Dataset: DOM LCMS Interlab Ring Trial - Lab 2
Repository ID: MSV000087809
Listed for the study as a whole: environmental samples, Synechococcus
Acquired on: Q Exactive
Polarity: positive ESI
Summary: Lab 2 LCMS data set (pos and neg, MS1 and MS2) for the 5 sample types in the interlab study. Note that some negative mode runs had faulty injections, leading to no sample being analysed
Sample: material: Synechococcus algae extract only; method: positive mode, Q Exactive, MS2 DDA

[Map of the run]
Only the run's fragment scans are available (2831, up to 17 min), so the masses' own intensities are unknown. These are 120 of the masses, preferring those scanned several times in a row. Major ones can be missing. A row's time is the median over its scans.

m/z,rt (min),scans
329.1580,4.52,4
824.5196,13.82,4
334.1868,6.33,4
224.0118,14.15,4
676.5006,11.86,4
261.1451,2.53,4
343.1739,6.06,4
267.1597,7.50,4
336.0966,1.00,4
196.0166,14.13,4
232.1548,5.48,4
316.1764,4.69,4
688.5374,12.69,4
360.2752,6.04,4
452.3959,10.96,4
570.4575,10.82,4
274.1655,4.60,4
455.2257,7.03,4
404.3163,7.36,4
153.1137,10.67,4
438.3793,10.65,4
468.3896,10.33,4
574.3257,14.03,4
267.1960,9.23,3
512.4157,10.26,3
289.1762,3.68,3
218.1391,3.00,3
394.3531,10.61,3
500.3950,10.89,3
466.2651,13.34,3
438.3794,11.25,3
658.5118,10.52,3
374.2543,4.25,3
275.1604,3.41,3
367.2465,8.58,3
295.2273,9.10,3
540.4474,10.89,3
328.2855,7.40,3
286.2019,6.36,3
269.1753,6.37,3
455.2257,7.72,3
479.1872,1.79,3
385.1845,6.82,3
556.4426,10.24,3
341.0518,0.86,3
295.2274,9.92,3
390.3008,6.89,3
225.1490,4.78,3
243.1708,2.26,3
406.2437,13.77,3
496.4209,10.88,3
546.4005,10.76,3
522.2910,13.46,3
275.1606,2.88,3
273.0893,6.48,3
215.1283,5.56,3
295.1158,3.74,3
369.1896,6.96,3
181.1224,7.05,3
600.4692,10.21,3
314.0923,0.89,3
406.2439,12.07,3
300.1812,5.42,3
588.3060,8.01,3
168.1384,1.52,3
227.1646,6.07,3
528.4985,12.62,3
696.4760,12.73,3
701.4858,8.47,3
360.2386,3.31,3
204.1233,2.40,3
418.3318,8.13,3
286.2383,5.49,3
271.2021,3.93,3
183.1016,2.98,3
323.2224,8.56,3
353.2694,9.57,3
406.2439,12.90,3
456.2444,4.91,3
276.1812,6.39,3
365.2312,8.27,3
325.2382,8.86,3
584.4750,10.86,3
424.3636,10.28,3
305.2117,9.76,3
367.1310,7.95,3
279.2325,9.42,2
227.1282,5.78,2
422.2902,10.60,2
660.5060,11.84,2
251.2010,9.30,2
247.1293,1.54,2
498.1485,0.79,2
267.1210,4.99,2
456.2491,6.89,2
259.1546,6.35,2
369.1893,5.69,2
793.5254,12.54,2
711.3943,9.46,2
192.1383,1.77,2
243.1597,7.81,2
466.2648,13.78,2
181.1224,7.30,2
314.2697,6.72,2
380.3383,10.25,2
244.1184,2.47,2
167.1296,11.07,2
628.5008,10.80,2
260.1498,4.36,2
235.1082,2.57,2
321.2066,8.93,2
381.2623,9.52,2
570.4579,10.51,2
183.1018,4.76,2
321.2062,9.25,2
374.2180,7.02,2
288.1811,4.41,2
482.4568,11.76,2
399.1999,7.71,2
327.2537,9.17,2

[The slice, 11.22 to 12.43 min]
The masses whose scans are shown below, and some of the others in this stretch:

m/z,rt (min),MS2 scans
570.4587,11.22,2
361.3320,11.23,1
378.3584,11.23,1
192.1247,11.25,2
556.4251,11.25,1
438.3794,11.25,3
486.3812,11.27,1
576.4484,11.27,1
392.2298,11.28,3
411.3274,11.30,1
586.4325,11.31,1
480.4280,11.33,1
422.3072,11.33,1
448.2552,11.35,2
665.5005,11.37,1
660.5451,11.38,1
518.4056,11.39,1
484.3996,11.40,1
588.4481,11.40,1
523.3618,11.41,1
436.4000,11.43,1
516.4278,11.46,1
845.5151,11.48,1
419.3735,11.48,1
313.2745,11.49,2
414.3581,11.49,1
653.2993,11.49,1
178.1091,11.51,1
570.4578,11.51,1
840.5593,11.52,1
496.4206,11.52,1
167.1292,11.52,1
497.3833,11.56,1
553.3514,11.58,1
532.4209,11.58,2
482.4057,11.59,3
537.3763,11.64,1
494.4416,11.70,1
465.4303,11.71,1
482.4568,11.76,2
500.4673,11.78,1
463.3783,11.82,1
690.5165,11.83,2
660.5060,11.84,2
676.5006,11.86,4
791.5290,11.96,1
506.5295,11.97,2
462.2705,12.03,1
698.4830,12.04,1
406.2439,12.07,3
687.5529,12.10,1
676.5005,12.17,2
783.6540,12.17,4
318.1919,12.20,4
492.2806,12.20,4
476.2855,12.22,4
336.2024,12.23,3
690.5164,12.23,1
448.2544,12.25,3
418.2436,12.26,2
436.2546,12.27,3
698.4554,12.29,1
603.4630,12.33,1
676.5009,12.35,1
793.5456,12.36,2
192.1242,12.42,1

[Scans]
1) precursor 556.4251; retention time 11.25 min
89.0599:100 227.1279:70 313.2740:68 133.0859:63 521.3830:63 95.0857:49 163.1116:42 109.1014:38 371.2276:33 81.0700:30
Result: Low-mass fragments fit 163.1116 C11H15O+, 133.0859 C6H13O3+, 109.1014 C8H13+, 95.0857 C7H11+, 89.0599 C4H9O2+, 81.0700 C6H9+. Often a marker: 133.0859 (polyethylene glycol unit), 89.0599 (polyethylene glycol unit); isomers are possible.

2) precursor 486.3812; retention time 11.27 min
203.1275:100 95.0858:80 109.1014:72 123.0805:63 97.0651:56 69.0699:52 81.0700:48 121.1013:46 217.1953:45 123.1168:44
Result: Ion C27H52NO6+, likely [M+NH4]+ of C27H48O6; structure open. (p = 0.84).
Fragment ions:
- 69.0699 C5H9+
- 81.0700 C6H9+
- 95.0858 C7H11+
- 97.0651 C6H9O+
- 109.1014 C8H13+
- 123.1168 C9H15+
- 203.1275 C10H19O4+
- 217.1953 C16H25+

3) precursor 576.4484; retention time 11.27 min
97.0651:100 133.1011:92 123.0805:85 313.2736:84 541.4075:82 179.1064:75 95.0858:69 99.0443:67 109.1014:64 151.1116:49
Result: Candidate ion formulas, none certain: C31H62NO8+, score 0.83. Assuming C31H62NO8+: peaks explained: 313.2736 C19H37O3+, 179.1064 C11H15O2+, 151.1116 C10H15O+, 133.1011 C10H13+, 109.1014 C8H13+, 99.0443 C5H7O2+, 97.0651 C6H9O+, 95.0858 C7H11+.

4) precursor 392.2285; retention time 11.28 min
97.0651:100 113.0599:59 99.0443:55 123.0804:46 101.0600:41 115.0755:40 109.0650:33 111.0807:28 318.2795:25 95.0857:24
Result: Best ion formula, uncertain: C18H34NO8+. (p = 0.80).
Fragment ions:
- 95.0857 C7H11+
- 97.0651 C6H9O+
- 99.0443 C5H7O2+
- 101.0600 C5H9O2+
- 109.0650 C7H9O+
- 111.0807 C7H11O+
- 113.0599 C6H9O2+
- 115.0755 C6H11O2+

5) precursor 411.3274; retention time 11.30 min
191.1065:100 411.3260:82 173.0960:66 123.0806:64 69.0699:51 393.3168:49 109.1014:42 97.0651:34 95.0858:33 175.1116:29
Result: Best ion formula, uncertain: C28H43O2+. (p = 0.59).
Fragment ions:
- 69.0699 C5H9+
- 95.0858 C7H11+
- 97.0651 C6H9O+
- 109.1014 C8H13+
- 173.0960 C12H13O+
- 175.1116 C12H15O+
- 191.1065 C12H15O2+
- 393.3168 C28H41O+
- 411.3260 C28H43O2+ precursor

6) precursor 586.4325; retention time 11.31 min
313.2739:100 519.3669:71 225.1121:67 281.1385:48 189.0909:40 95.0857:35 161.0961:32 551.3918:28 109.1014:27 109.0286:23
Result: Ion C32H60NO8+, likely [M+NH4]+ of C32H56O8; structure open. (p = 0.98). Likely class: Glycerolipids.
Fragment ions:
- 95.0857 C7H11+
- 109.0286 C6H5O2+
- 109.1014 C8H13+
- 161.0961 C11H13O+
- 189.0909 C12H13O2+
- 225.1121 C12H17O4+
- 281.1385 C15H21O5+
- 313.2739 C19H37O3+
- 519.3669 C31H51O6+

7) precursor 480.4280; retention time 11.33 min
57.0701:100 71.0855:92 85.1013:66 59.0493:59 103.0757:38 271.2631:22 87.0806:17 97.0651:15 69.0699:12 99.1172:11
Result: Best ion formula, uncertain: C26H58NO6+. (p = 0.62).
Fragment ions:
- 57.0701 C4H9+
- 59.0493 C3H7O+
- 69.0699 C5H9+
- 71.0855 C5H11+
- 85.1013 C6H13+
- 87.0806 C5H11O+
- 97.0651 C6H9O+
- 99.1172 C7H15+
- 103.0757 C5H11O2+

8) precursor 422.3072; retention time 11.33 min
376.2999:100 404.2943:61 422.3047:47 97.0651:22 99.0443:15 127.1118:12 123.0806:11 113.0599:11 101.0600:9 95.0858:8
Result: Best ion formula, uncertain: C28H40NO2+. (p = 0.56).
Fragment ions:
- 95.0858 C7H11+
- 97.0651 C6H9O+
- 99.0443 C5H7O2+
- 101.0600 C5H9O2+
- 113.0599 C6H9O2+
- 127.1118 C8H15O+
- 376.2999 C27H38N+
- 404.2943 C28H38NO+
- 422.3047 C28H40NO2+ precursor

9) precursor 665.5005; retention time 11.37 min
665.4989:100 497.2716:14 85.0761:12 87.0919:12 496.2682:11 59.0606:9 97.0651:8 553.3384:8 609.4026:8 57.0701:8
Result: Best ion formula, uncertain: C37H70NaO8+. This ion alone may not settle the call.

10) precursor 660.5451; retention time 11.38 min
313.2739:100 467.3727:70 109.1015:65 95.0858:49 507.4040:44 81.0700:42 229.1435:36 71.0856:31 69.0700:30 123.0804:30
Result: Best ion formula, uncertain: C37H74NO8+.
Fragment ions:
- 69.0700 C5H9+
- 71.0856 C5H11+
- 81.0700 C6H9+
- 95.0858 C7H11+
- 109.1015 C8H13+
- 229.1435 C12H21O4+
- 313.2739 C19H37O3+

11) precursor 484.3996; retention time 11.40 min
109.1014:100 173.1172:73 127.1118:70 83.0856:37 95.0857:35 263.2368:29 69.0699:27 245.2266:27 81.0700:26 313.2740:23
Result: The ion is C28H54NO5+. (p = 0.97).
Fragment ions:
- 69.0699 C5H9+
- 81.0700 C6H9+
- 83.0856 C6H11+
- 95.0857 C7H11+
- 109.1014 C8H13+
- 127.1118 C8H15O+
- 173.1172 C9H17O3+
- 245.2266 C18H29+
- 263.2368 C18H31O+
- 313.2740 C19H37O3+

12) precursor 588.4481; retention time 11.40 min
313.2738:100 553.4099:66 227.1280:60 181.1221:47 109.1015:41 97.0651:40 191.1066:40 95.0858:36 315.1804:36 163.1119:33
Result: Ion C32H62NO8+, likely [M+NH4]+ of C32H58O8; structure open. (p = 1.00).
Fragment ions:
- 95.0858 C7H11+
- 97.0651 C6H9O+
- 109.1015 C8H13+
- 163.1119 C11H15O+
- 181.1221 C11H17O2+
- 191.1066 C12H15O2+
- 227.1280 C12H19O4+
- 313.2738 C19H37O3+
- 315.1804 C16H27O6+
- 553.4099 C32H57O7+

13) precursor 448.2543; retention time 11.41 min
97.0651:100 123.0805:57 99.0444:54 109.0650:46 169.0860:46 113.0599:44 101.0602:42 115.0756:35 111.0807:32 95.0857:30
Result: Best ion formula, uncertain: C21H38NO9+. This ion alone may not settle the call. (p = 0.71).
Fragment ions:
- 95.0857 C7H11+
- 97.0651 C6H9O+
- 99.0444 C5H7O2+
- 101.0602 C5H9O2+
- 109.0650 C7H9O+
- 111.0807 C7H11O+
- 113.0599 C6H9O2+
- 115.0756 C6H11O2+
- 169.0860 C9H13O3+

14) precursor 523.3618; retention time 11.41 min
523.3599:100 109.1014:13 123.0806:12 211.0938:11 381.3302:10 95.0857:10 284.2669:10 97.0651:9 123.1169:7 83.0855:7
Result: Best ion formula, uncertain: C28H52NaO7+.
Fragment ions:
- 83.0855 C6H11+
- 95.0857 C7H11+
- 97.0651 C6H9O+
- 109.1014 C8H13+
- 123.1169 C9H15+
- 211.0938 C9H16NaO4+
- 523.3599 C28H52NaO7+ precursor

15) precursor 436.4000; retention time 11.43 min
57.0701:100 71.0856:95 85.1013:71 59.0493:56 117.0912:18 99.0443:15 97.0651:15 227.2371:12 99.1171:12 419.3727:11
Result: Tentatively CCCCCCCCCCCCOCC(C)OCC(C)OCC(C)OCC(C)O or a related isomer (C24H50O5, [M+NH4]+). (p = 0.54). Likely class: Organooxygen compounds.
Fragment ions:
- 57.0701 C4H9+
- 59.0493 C3H7O+
- 71.0856 C5H11+
- 85.1013 C6H13+
- 97.0651 C6H9O+
- 99.0443 C5H7O2+
- 99.1171 C7H15+
- 117.0912 C6H13O2+
- 227.2371 C15H31O+
- 419.3727 C24H51O5+

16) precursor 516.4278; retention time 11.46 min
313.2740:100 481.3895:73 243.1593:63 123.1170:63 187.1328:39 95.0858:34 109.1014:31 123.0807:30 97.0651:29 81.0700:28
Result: Best ion formula, uncertain: C29H58NO6+.
Fragment ions:
- 81.0700 C6H9+
- 95.0858 C7H11+
- 97.0651 C6H9O+
- 109.1014 C8H13+
- 123.1170 C9H15+
- 187.1328 C10H19O3+
- 243.1593 C13H23O4+
- 313.2740 C19H37O3+
- 481.3895 C29H53O5+

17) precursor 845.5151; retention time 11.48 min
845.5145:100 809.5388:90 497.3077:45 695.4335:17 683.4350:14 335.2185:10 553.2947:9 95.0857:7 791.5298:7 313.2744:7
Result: Mass differences fit HCl to 809.5388. Low-mass fragments fit 95.0857 C7H11+.

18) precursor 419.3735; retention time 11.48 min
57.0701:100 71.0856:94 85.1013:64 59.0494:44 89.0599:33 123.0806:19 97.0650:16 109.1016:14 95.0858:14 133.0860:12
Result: Comes out with scan 15, and the two masses fit one molecule, C24H50O5, as [M+NH4]+ there and [M+H]+ here. So this ion is probably C24H51O5+.
Fragment ions:
- 57.0701 C4H9+
- 59.0494 C3H7O+
- 71.0856 C5H11+
- 85.1013 C6H13+
- 95.0858 C7H11+
- 97.0650 C6H9O+
- 109.1016 C8H13+
Structure candidates for C24H50O5 [M+H]+, most likely first:
- 0.37 CCCCCCCCCCCCOCC(C)OCC(C)OCC(C)OCC(C)O
- 0.05 2-[2-[2-(2-dodecoxypropoxy)propoxy]propoxy]propan-1-ol, CCCCCCCCCCCCOC(C)COC(C)COC(C)COC(C)CO
- 0.58 something else

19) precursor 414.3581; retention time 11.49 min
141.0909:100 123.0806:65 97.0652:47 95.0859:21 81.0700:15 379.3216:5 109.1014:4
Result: The ion is C24H48NO4+. (p = 1.00).
Fragment ions:
- 81.0700 C6H9+
- 95.0859 C7H11+
- 97.0652 C6H9O+
- 141.0909 C8H13O2+
- 379.3216 C24H43O3+

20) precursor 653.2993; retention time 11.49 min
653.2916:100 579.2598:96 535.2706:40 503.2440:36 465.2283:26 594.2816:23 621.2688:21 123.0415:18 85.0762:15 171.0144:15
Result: Low-mass fragments fit 85.0762 C4H9N2+.

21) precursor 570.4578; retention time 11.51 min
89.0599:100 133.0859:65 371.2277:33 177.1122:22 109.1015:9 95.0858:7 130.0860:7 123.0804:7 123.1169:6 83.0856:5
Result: Ion C29H64NO9+, likely [M+NH4]+ of C29H60O9; structure open. (p = 0.92). Likely class: Organooxygen compounds.
Fragment ions:
- 83.0856 C6H11+
- 89.0599 C4H9O2+
- 95.0858 C7H11+
- 109.1015 C8H13+
- 123.1169 C9H15+
- 133.0859 C6H13O3+
- 177.1122 C8H17O4+
- 371.2277 C16H35O9+

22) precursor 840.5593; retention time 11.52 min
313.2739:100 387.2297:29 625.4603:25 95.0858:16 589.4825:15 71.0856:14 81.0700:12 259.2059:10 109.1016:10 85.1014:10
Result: Low-mass fragments fit 109.1016 C8H13+, 95.0858 C7H11+, 85.1014 C6H13+, 81.0700 C6H9+, 71.0856 C5H11+.

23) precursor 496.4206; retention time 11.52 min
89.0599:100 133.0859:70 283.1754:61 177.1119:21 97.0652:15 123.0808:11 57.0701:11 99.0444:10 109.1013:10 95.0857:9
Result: Best ion formula, uncertain: C26H58NO7+. (p = 0.67).
Fragment ions:
- 57.0701 C4H9+
- 95.0857 C7H11+
- 97.0652 C6H9O+
- 99.0444 C5H7O2+
- 109.1013 C8H13+
- 283.1754 C12H27O7+
Structure candidates for C26H54O7 [M+NH4]+, most likely first:
- 0.41 3,6,9,12,15,18-Hexaoxadotriacontan-1-ol, CCCCCCCCCCCCCCOCCOCCOCCOCCOCCOCCO
- 0.59 something else

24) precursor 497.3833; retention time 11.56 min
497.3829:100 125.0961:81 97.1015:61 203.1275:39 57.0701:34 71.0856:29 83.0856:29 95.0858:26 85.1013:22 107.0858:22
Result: Best ion formula, uncertain: C29H53O6+.
Fragment ions:
- 57.0701 C4H9+
- 71.0856 C5H11+
- 83.0856 C6H11+
- 85.1013 C6H13+
- 95.0858 C7H11+
- 97.1015 C7H13+
- 107.0858 C8H11+
- 203.1275 C10H19O4+
- 497.3829 C29H53O6+ precursor

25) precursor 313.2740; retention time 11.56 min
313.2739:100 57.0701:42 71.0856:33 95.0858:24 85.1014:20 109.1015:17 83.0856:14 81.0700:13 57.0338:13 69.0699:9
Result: The ion is C19H37O3+. (p = 1.00). Likely class: Glycerolipids.
Fragment ions:
- 57.0338 C3H5O+
- 57.0701 C4H9+
- 69.0699 C5H9+
- 71.0856 C5H11+
- 81.0700 C6H9+
- 83.0856 C6H11+
- 85.1014 C6H13+
- 95.0858 C7H11+
- 109.1015 C8H13+
- 313.2739 C19H37O3+ precursor

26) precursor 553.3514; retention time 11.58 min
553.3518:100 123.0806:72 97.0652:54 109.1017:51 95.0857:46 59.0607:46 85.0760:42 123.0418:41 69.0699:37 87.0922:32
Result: Best ion formula, uncertain: C29H54KO7+.
Fragment ions:
- 69.0699 C5H9+
- 95.0857 C7H11+
- 97.0652 C6H9O+
- 109.1017 C8H13+
- 553.3518 C29H54KO7+ precursor

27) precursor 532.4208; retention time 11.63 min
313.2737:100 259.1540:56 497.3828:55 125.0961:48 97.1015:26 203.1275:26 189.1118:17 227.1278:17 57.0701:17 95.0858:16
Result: Ion C29H58NO7+, likely [M+NH4]+ of C29H54O7; structure open. (p = 0.99).
Fragment ions:
- 57.0701 C4H9+
- 95.0858 C7H11+
- 97.1015 C7H13+
- 189.1118 C9H17O4+
- 203.1275 C10H19O4+
- 227.1278 C12H19O4+
- 259.1540 C13H23O5+
- 313.2737 C19H37O3+
- 497.3828 C29H53O6+
Structure candidates for C29H54O7 [M+NH4]+, most likely first:
- 0.05 CCCCCCCCCCCCCCCC(=O)OCC(CO)OC(=O)CCCCCCCC(=O)OC (in silico)
- 0.05 CCCCCCCCCCCCCCCC(=O)OC(CO)COC(=O)CCCCCCCC(=O)OC (in silico)
- 0.90 something else

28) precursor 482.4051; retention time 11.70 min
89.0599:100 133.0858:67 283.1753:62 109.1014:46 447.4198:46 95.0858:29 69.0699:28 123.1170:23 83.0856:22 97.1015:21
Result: Ion C25H56NO7+, likely [M+NH4]+ of C25H52O7; structure open. (p = 0.92).
Fragment ions:
- 69.0699 C5H9+
- 83.0856 C6H11+
- 95.0858 C7H11+
- 97.1015 C7H13+
- 109.1014 C8H13+
- 123.1170 C9H15+
- 283.1753 C12H27O7+
Structure candidates for C25H52O7 [M+NH4]+, most likely first:
- 0.15 CCCCCCCCCCCCCOCCOCCOCCOCCOCCOCCO
- 0.05 CCCCCCCCCCCC(C)OCCOCCOCCOCCOCCOCCO (in silico)
- 0.80 something else

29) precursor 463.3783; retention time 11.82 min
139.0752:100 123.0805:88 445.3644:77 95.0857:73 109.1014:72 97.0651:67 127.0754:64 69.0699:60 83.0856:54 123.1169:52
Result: Best ion formula, uncertain: C29H51O4+. (p = 0.79).
Fragment ions:
- 69.0699 C5H9+
- 83.0856 C6H11+
- 95.0857 C7H11+
- 97.0651 C6H9O+
- 109.1014 C8H13+
- 123.1169 C9H15+
- 127.0754 C7H11O2+
- 139.0752 C8H11O2+

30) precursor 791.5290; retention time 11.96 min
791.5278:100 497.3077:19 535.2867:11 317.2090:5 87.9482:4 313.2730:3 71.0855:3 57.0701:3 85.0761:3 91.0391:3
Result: Best ion formula, uncertain: C43H76NaO11+. (p = 0.68).
Fragment ions:
- 57.0701 C4H9+
- 71.0855 C5H11+
- 91.0391 C3H7O3+
- 313.2730 C19H37O3+
- 317.2090 C18H30NaO3+
- 497.3077 C25H46NaO8+
- 535.2867 C27H44NaO9+
- 791.5278 C43H76NaO11+ precursor

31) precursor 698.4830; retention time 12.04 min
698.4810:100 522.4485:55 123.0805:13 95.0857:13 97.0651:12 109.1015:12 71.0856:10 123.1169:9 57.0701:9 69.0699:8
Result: Ion C36H69NNaO10+, likely [M+Na]+ of C36H69NO10; structure open. This ion alone may not settle the call. (p = 0.85).
Fragment ions:
- 57.0701 C4H9+
- 69.0699 C5H9+
- 71.0856 C5H11+
- 95.0857 C7H11+
- 97.0651 C6H9O+
- 109.1015 C8H13+
- 123.1169 C9H15+
- 522.4485 C30H61NNaO4+
- 698.4810 C36H69NNaO10+ precursor

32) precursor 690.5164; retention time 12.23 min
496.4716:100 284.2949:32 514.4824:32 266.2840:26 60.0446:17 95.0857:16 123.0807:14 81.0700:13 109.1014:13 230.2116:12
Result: Ion C37H72NO10+, likely [M+H]+ of C37H71NO10; structure open. (p = 0.89). Likely class: Sphingolipids.
Fragment ions:
- 60.0446 C2H6NO+
- 81.0700 C6H9+
- 95.0857 C7H11+
- 109.1014 C8H13+
- 230.2116 C13H28NO2+
- 266.2840 C18H36N+
- 284.2949 C18H38NO+
- 496.4716 C31H62NO3+
- 514.4824 C31H64NO4+
Structure candidates for C37H71NO10 [M+H]+, most likely first:
- 0.20 CCCCCCCCCCCCCCCC(O)C(COC1OC(C(=O)O)C(O)C(O)C1O)NC(=O)C(O)CCCCCCCCCCC (in silico)
- 0.80 something else

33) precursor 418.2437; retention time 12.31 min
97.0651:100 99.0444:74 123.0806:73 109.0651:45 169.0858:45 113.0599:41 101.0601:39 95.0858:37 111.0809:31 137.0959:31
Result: Best ion formula, uncertain: C20H36NO8+. (p = 0.80).
Fragment ions:
- 95.0858 C7H11+
- 97.0651 C6H9O+
- 99.0444 C5H7O2+
- 101.0601 C5H9O2+
- 109.0651 C7H9O+
- 111.0809 C7H11O+
- 113.0599 C6H9O2+
- 169.0858 C9H13O3+

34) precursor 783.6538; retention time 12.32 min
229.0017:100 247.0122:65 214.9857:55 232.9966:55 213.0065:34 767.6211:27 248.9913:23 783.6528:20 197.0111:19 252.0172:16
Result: Unassigned.

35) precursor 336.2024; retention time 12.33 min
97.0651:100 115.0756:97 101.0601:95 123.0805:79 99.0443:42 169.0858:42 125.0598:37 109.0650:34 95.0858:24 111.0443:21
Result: Ion C15H30NO7+, likely [M+NH4]+ of C15H26O7; structure open. (p = 0.89).
Fragment ions:
- 95.0858 C7H11+
- 97.0651 C6H9O+
- 99.0443 C5H7O2+
- 101.0601 C5H9O2+
- 109.0650 C7H9O+
- 111.0443 C6H7O2+
- 115.0756 C6H11O2+
- 125.0598 C7H9O2+
- 169.0858 C9H13O3+

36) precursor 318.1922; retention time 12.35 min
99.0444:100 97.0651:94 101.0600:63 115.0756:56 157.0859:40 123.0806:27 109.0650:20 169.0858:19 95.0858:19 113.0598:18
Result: Ion C15H28NO6+, likely [M+NH4]+ of C15H24O6; structure open. (p = 0.87).
Fragment ions:
- 95.0858 C7H11+
- 97.0651 C6H9O+
- 99.0444 C5H7O2+
- 101.0600 C5H9O2+
- 109.0650 C7H9O+
- 113.0598 C6H9O2+
- 115.0756 C6H11O2+
- 157.0859 C8H13O3+
- 169.0858 C9H13O3+

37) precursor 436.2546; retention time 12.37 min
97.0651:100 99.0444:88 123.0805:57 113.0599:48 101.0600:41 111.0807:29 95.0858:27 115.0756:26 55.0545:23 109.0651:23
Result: Ion C20H38NO9+, likely [M+NH4]+ of C20H34O9; structure open. (p = 0.85).
Fragment ions:
- 55.0545 C4H7+
- 95.0858 C7H11+
- 97.0651 C6H9O+
- 99.0444 C5H7O2+
- 101.0600 C5H9O2+
- 109.0651 C7H9O+
- 111.0807 C7H11O+
- 113.0599 C6H9O2+
- 115.0756 C6H11O2+

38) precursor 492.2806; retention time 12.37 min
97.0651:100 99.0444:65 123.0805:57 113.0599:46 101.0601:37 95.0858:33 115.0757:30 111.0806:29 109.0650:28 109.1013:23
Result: Best ion formula, uncertain: C23H42NO10+. This spectrum alone may not be enough to confirm it. (p = 0.59).
Fragment ions:
- 95.0858 C7H11+
- 97.0651 C6H9O+
- 99.0444 C5H7O2+
- 101.0601 C5H9O2+
- 109.0650 C7H9O+
- 109.1013 C8H13+
- 111.0806 C7H11O+
- 113.0599 C6H9O2+
- 115.0757 C6H11O2+

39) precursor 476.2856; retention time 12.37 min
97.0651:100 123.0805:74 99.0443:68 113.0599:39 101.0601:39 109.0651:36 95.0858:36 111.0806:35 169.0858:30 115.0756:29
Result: Best ion formula, uncertain: C23H42NO9+. (p = 0.55).
Fragment ions:
- 95.0858 C7H11+
- 97.0651 C6H9O+
- 99.0443 C5H7O2+
- 101.0601 C5H9O2+
- 109.0651 C7H9O+
- 111.0806 C7H11O+
- 113.0599 C6H9O2+
- 115.0756 C6H11O2+
- 169.0858 C9H13O3+

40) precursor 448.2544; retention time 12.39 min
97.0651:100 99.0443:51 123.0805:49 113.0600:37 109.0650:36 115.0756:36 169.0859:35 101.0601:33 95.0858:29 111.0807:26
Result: Best ion formula, uncertain: C21H38NO9+. This ion alone may not settle the call. (p = 0.76).
Fragment ions:
- 95.0858 C7H11+
- 97.0651 C6H9O+
- 99.0443 C5H7O2+
- 101.0601 C5H9O2+
- 109.0650 C7H9O+
- 111.0807 C7H11O+
- 113.0600 C6H9O2+
- 115.0756 C6H11O2+
- 169.0859 C9H13O3+

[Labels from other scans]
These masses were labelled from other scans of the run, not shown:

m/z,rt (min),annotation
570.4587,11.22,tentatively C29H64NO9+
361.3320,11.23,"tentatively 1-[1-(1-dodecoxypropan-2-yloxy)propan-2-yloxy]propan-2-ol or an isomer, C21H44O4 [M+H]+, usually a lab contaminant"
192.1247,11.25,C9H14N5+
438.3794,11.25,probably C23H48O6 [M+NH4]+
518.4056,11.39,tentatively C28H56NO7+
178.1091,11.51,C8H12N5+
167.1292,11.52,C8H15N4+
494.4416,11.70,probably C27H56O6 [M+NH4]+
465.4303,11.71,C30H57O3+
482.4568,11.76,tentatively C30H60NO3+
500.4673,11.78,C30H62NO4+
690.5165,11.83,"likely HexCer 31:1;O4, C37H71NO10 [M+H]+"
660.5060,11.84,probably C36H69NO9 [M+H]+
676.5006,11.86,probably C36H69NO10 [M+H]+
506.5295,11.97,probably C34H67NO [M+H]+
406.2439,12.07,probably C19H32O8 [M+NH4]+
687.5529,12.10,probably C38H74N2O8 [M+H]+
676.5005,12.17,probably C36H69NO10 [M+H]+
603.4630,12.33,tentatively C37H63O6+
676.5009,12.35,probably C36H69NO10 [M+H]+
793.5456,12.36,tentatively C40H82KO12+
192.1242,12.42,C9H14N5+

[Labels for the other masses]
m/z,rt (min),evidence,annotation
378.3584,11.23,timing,"probably [M+NH4]+ of the molecule that gives 361.3320 (C21H44O4), usually a lab contaminant"
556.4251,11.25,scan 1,not assigned
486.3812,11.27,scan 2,probably C27H48O6 [M+NH4]+
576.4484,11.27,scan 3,not assigned
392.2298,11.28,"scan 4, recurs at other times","tentatively C18H34NO8+ (perhaps background, or a peak's tail)"
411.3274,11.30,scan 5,tentatively C28H43O2+
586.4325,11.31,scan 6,probably C32H56O8 [M+NH4]+
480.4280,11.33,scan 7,tentatively C26H58NO6+
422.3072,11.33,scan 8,tentatively C28H40NO2+
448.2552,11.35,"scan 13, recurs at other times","tentatively C21H38NO9+ (perhaps background, or a peak's tail)"
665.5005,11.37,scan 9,tentatively C37H70NaO8+
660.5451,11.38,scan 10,tentatively C37H74NO8+
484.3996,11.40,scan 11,C28H54NO5+
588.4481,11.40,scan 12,probably C32H58O8 [M+NH4]+
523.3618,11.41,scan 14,tentatively C28H52NaO7+
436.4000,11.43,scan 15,"tentatively CCCCCCCCCCCCOCC(C)OCC(C)OCC(C)OCC(C)O or an isomer, C24H50O5 [M+NH4]+, usually a lab contaminant"
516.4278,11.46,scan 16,tentatively C29H58NO6+
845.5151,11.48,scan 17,not assigned
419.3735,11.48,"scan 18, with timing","probably [M+H]+ of the molecule that gives 436.4000 (tentatively CCCCCCCCCCCCOCC(C)OCC(C)OCC(C)OCC(C)O or an isomer), usually a lab contaminant"
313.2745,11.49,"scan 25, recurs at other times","C19H37O3+ (perhaps background, or a peak's tail)"
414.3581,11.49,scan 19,C24H48NO4+
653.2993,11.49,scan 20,not assigned
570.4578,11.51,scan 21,probably C29H60O9 [M+NH4]+
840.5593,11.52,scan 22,not assigned
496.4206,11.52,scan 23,"tentatively C26H58NO7+, in a PEG-type series, so probably a contaminant"
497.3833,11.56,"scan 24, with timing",probably [M+H-H2O]+ of the molecule that gives 532.4209 (C29H54O7)
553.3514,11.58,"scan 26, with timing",probably [M+K]+ of the molecule that gives 532.4209 (C29H54O7)
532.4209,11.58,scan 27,probably C29H54O7 [M+NH4]+
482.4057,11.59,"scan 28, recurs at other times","probably C25H52O7 [M+NH4]+ (perhaps background, or a peak's tail)"
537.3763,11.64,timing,probably [M+Na]+ of the molecule that gives 532.4209 (C29H54O7)
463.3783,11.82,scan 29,tentatively C29H51O4+
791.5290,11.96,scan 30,tentatively C43H76NaO11+
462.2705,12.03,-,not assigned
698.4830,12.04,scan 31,probably C36H69NO10 [M+Na]+
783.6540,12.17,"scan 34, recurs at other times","not assigned (perhaps background, or a peak's tail)"
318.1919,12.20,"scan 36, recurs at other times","probably C15H24O6 [M+NH4]+ (perhaps background, or a peak's tail)"
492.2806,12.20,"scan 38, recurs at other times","tentatively C23H42NO10+ (perhaps background, or a peak's tail)"
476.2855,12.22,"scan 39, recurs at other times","tentatively C23H42NO9+ (perhaps background, or a peak's tail)"
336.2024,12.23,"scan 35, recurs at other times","probably C15H26O7 [M+NH4]+ (perhaps background, or a peak's tail)"
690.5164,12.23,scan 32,probably C37H71NO10 [M+H]+
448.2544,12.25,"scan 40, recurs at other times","tentatively C21H38NO9+ (perhaps background, or a peak's tail)"
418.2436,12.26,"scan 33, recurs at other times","tentatively C20H36NO8+ (perhaps background, or a peak's tail)"
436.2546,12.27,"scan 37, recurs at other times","probably C20H34O9 [M+NH4]+ (perhaps background, or a peak's tail)"
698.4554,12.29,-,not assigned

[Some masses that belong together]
- At 11.23 min, 2 masses probably come from one molecule, tentatively 1-[1-(1-dodecoxypropan-2-yloxy)propan-2-yloxy]propan-2-ol or an isomer (C21H44O4), usually a lab contaminant: 361.3320 [M+H]+ and 378.3584 [M+NH4]+.
- At 11.43 min, 2 masses probably come from one molecule, tentatively CCCCCCCCCCCCOCC(C)OCC(C)OCC(C)OCC(C)O or an isomer (C24H50O5), usually a lab contaminant: 436.4000 [M+NH4]+ and 419.3735 [M+H]+.
- At 11.58 min, 4 masses probably come from one molecule, C29H54O7: 532.4209 [M+NH4]+, 537.3763 [M+Na]+, 553.3514 [M+K]+ and 497.3833 [M+H-H2O]+.